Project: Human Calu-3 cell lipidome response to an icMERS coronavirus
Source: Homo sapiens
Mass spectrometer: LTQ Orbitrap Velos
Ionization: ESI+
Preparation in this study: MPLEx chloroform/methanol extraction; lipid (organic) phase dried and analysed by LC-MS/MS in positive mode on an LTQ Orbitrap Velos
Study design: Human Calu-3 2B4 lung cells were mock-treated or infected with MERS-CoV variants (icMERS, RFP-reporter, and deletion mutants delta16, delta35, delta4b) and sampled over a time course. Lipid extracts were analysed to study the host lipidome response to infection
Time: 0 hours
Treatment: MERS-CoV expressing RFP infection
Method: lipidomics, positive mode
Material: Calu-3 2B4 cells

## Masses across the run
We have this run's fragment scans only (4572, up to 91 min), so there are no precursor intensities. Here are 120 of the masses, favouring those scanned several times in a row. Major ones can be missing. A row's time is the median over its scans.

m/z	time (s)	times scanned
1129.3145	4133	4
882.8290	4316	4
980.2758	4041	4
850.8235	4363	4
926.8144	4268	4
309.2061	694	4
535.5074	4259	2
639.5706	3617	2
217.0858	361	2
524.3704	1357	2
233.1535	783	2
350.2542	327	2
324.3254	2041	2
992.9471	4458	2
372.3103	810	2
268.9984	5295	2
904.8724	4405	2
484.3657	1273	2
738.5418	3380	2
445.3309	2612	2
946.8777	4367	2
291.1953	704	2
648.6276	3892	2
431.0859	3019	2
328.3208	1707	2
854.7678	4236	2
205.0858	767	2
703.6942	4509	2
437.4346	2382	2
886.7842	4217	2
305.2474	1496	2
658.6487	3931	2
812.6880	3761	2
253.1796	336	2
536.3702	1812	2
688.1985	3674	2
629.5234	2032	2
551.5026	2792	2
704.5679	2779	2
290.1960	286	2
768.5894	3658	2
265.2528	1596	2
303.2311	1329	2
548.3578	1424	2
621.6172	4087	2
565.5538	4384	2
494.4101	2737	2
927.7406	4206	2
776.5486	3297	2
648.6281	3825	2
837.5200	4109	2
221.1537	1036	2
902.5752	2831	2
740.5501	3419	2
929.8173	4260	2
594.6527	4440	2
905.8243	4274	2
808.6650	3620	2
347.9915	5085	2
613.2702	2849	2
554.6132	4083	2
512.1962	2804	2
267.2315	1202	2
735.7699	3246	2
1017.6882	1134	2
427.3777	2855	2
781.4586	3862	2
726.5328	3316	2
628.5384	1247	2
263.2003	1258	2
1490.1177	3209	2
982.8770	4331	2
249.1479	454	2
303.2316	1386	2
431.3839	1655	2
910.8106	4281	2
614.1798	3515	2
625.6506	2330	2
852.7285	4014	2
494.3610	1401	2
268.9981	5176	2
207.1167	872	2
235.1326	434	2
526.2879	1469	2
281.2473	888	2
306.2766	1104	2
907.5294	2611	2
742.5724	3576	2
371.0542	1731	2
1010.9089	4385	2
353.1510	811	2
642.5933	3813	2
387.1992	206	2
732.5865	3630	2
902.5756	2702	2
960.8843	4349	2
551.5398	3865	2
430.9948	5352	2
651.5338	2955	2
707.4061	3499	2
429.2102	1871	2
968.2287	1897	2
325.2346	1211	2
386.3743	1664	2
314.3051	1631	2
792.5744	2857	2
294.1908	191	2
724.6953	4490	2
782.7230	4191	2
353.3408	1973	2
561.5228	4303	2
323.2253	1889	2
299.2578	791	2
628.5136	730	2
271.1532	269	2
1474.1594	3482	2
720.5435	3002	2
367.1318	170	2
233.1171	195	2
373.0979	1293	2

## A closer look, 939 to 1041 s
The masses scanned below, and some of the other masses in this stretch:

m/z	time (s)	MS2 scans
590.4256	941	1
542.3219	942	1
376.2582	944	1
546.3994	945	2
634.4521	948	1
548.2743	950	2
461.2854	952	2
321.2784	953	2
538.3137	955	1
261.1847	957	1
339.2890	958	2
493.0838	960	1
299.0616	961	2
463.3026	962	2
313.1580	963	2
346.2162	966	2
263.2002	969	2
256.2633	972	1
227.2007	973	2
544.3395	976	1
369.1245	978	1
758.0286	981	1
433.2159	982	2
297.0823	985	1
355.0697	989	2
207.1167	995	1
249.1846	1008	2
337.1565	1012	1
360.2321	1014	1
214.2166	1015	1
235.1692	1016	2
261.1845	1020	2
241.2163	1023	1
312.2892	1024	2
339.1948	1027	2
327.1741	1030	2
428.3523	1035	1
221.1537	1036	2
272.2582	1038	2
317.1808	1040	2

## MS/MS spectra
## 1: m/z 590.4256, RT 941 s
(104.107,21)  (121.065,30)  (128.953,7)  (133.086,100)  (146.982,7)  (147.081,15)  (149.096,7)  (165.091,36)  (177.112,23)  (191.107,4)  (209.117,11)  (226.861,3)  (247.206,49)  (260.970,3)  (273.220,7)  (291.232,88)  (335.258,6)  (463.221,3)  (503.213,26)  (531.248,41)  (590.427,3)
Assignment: Composition C31H60NO9+; not identified further.
Assigned peaks:
  121.065: C8H9O+
  147.081: C10H11O+
  149.096: C10H13O+
  165.091: C10H13O2+
  209.117: C12H17O3+
  247.206: C17H27O+
  291.232: C19H31O2+
  590.427: precursor

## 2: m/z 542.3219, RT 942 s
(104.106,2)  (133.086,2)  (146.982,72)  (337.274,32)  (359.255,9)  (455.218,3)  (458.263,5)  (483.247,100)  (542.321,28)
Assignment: Ion C26H50NNaO7P+, likely [M+Na]+ of C26H50NO7P; structure open. Class: Glycerophospholipids.
Assigned peaks:
  146.982: C2H5NaO4P+
  337.274: C21H37O3+
  359.255: C21H36NaO3+ (loss of C5H14NO4P)
  458.263: C21H42NNaO6P+ (loss of C5H8O)
  483.247: C23H41NaO7P+ (loss of C3H9N)
  542.321: precursor

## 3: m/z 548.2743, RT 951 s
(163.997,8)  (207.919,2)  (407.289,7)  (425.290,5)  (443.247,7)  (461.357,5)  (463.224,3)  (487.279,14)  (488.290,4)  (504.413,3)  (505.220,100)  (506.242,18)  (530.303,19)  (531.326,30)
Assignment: A weak lead: LPE 22:6, C27H44NO7P, [M+Na]+. This scan alone may not settle the call.
Assigned peaks:
  505.220: C24H37NNaO7P+•

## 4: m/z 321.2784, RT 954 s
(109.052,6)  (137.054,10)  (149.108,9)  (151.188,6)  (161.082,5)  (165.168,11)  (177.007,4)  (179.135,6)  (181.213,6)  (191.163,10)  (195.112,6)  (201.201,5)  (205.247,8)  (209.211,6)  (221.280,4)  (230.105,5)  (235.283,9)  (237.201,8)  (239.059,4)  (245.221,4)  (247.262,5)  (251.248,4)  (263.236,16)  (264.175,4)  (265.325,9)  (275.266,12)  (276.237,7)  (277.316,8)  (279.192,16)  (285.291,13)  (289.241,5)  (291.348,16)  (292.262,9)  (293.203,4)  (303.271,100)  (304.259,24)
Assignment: Tentative composition C21H37O2+.

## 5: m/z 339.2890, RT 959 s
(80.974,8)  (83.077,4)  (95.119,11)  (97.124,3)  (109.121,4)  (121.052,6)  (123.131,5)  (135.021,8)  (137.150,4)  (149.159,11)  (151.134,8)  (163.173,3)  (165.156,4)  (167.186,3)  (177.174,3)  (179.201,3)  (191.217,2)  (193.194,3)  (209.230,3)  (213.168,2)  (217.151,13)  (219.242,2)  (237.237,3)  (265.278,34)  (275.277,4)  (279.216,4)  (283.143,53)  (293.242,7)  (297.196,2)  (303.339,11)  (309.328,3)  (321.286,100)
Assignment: Composition C21H39O3+; not identified further. This scan alone may not settle the call. Some main peaks are unassigned, so the spectrum may be mixed.

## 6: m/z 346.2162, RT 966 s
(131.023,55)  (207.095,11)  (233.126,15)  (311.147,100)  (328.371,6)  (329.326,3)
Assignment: Tentative composition C24H28NO+. This scan alone may not settle the call. Some main peaks are unassigned, so the spectrum may be mixed.

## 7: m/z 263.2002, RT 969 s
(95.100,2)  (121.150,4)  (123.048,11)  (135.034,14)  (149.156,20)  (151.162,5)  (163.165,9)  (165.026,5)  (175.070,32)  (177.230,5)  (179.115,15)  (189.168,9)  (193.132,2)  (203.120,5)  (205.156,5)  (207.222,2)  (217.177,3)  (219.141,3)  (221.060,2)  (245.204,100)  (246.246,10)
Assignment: Composition C17H27O2+; not identified further. This scan alone may not settle the call. Some main peaks are unassigned, so the spectrum may be mixed.

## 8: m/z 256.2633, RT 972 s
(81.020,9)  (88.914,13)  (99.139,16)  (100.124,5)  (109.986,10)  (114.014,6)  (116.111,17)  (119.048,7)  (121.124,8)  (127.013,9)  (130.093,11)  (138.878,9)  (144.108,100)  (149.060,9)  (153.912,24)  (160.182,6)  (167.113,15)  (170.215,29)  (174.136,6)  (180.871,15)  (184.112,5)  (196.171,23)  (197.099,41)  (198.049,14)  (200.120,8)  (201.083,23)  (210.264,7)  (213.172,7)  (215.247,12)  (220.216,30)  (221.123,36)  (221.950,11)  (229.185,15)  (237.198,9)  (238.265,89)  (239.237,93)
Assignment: Tentative composition C16H34NO+.

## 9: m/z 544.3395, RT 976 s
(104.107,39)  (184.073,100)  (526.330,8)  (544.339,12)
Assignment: Level 3: LPC 20:4 | C28H50NO7P | [M+H]+.
Assigned peaks:
  104.107: C5H14NO+
  184.073: C5H15NO4P+
  526.330: C28H49NO6P+ (loss of H2O)
  544.339: precursor

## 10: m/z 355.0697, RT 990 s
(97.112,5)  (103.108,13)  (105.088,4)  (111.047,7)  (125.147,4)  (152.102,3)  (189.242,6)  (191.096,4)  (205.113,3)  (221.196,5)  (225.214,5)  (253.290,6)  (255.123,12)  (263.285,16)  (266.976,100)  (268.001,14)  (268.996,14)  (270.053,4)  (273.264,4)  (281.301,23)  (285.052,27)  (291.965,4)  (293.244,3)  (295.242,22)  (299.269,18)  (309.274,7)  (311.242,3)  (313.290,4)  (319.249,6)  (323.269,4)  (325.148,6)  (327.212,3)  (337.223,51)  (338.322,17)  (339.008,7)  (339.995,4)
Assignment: Reads as siloxane background ion. This scan alone may not settle the call.

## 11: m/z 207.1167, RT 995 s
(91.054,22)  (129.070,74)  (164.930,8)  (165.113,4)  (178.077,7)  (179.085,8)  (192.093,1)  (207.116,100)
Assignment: Composition C16H15+; not identified further.
Assigned peaks:
  91.054: C7H7+ (loss of C9H8)
  129.070: C10H9+ (loss of C6H6)
  178.077: C14H10+•
  179.085: C14H11+ (loss of C2H4)
  207.116: precursor

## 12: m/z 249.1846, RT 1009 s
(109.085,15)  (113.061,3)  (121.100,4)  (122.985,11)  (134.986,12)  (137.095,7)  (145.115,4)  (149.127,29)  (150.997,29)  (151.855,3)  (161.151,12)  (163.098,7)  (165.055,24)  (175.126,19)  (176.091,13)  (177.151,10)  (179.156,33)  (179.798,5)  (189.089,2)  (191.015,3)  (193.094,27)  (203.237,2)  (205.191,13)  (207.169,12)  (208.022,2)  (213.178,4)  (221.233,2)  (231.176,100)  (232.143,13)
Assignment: Composition C16H25O2+; not identified further. This scan alone may not settle the call. Some main peaks are unassigned, so the spectrum may be mixed.

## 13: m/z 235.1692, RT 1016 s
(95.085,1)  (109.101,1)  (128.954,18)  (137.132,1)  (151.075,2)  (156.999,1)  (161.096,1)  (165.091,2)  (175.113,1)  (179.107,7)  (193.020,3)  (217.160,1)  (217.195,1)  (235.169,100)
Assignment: Ion C15H23O2+, likely [M+H]+ of C15H22O2; structure open.

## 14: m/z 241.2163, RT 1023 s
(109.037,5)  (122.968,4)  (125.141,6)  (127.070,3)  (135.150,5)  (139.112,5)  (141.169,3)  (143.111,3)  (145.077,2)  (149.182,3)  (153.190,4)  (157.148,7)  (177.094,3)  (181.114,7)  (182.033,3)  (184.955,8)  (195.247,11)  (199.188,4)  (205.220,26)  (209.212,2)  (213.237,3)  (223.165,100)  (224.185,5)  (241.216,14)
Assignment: Tentative composition C15H29O2+. This scan alone may not settle the call. Some main peaks are unassigned, so the spectrum may be mixed.

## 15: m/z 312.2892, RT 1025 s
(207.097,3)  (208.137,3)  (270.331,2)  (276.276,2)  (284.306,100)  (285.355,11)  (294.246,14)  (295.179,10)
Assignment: Tentative composition C19H38NO2+. Some main peaks are unassigned, so the spectrum may be mixed.

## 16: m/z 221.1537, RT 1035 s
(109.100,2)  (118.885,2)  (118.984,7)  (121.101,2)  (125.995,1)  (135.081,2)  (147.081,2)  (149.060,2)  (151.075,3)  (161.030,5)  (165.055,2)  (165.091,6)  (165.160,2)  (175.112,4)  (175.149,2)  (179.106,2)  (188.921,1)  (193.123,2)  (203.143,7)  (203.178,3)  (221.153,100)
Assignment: Composition C14H21O2+; not identified further.
Assigned peaks:
  109.100: C8H13+ (loss of C6H8O2)
  121.101: C9H13+ (loss of C5H8O2)
  135.081: C9H11O+ (loss of C5H10O)
  147.081: C10H11O+ (loss of C4H10O)
  149.060: C9H9O2+ (loss of C5H12)
  151.075: C9H11O2+ (loss of C5H10)
  165.091: C10H13O2+ (loss of C4H8)
  175.112: C12H15O+ (loss of C2H6O)
  175.149: C13H19+ (loss of CH2O2)
  179.106: C11H15O2+ (loss of C3H6)
  193.123: C12H17O2+ (loss of C2H4)
  203.143: C14H19O+ (loss of H2O)
  221.153: precursor
Possible structures for C14H20O2 [M+H]+ (probability):
  Glutinosone, C=C(C)C1CCC2=CC(=O)C(O)C(C)C2C1, p=0.13
  none of these, p=0.87

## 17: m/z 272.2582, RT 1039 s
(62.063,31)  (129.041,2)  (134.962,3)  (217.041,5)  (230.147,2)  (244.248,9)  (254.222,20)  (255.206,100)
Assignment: Tentative composition C16H34NO2+. Some main peaks are unassigned, so the spectrum may be mixed.

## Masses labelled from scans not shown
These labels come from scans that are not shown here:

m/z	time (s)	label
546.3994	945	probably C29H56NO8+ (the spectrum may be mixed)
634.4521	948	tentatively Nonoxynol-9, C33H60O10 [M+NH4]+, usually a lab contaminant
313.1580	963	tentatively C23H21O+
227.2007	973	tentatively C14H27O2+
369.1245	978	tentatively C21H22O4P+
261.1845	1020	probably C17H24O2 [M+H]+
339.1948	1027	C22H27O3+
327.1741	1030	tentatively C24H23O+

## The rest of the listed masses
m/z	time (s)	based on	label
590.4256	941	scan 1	C31H60NO9+
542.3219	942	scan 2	probably C26H50NO7P [M+Na]+
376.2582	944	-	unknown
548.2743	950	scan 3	tentatively LPE 22:6, C27H44NO7P [M+Na]+
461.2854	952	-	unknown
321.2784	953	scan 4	tentatively C21H37O2+
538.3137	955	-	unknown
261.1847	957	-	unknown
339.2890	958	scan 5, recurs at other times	probably C21H39O3+ (the spectrum may be mixed) (perhaps background, or a peak's tail)
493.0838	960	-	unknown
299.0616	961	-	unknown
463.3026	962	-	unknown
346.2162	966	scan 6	tentatively C24H28NO+ (the spectrum may be mixed)
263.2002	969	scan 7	probably C17H27O2+ (the spectrum may be mixed)
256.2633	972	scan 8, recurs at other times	tentatively C16H34NO+ (perhaps background, or a peak's tail)
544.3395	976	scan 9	LPC 20:4, C28H50NO7P [M+H]+
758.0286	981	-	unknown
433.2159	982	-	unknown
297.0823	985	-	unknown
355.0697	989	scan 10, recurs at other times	probably a siloxane background ion (perhaps background, or a peak's tail)
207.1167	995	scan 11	C16H15+
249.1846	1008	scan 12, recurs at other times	probably C16H25O2+ (the spectrum may be mixed) (perhaps background, or a peak's tail)
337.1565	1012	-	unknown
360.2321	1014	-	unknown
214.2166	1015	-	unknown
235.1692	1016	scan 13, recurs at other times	probably C15H22O2 [M+H]+ (perhaps background, or a peak's tail)
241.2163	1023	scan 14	tentatively C15H29O2+ (the spectrum may be mixed)
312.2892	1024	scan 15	tentatively C19H38NO2+ (the spectrum may be mixed)
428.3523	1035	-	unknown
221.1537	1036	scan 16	C14H21O2+
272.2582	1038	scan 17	tentatively C16H34NO2+ (the spectrum may be mixed)
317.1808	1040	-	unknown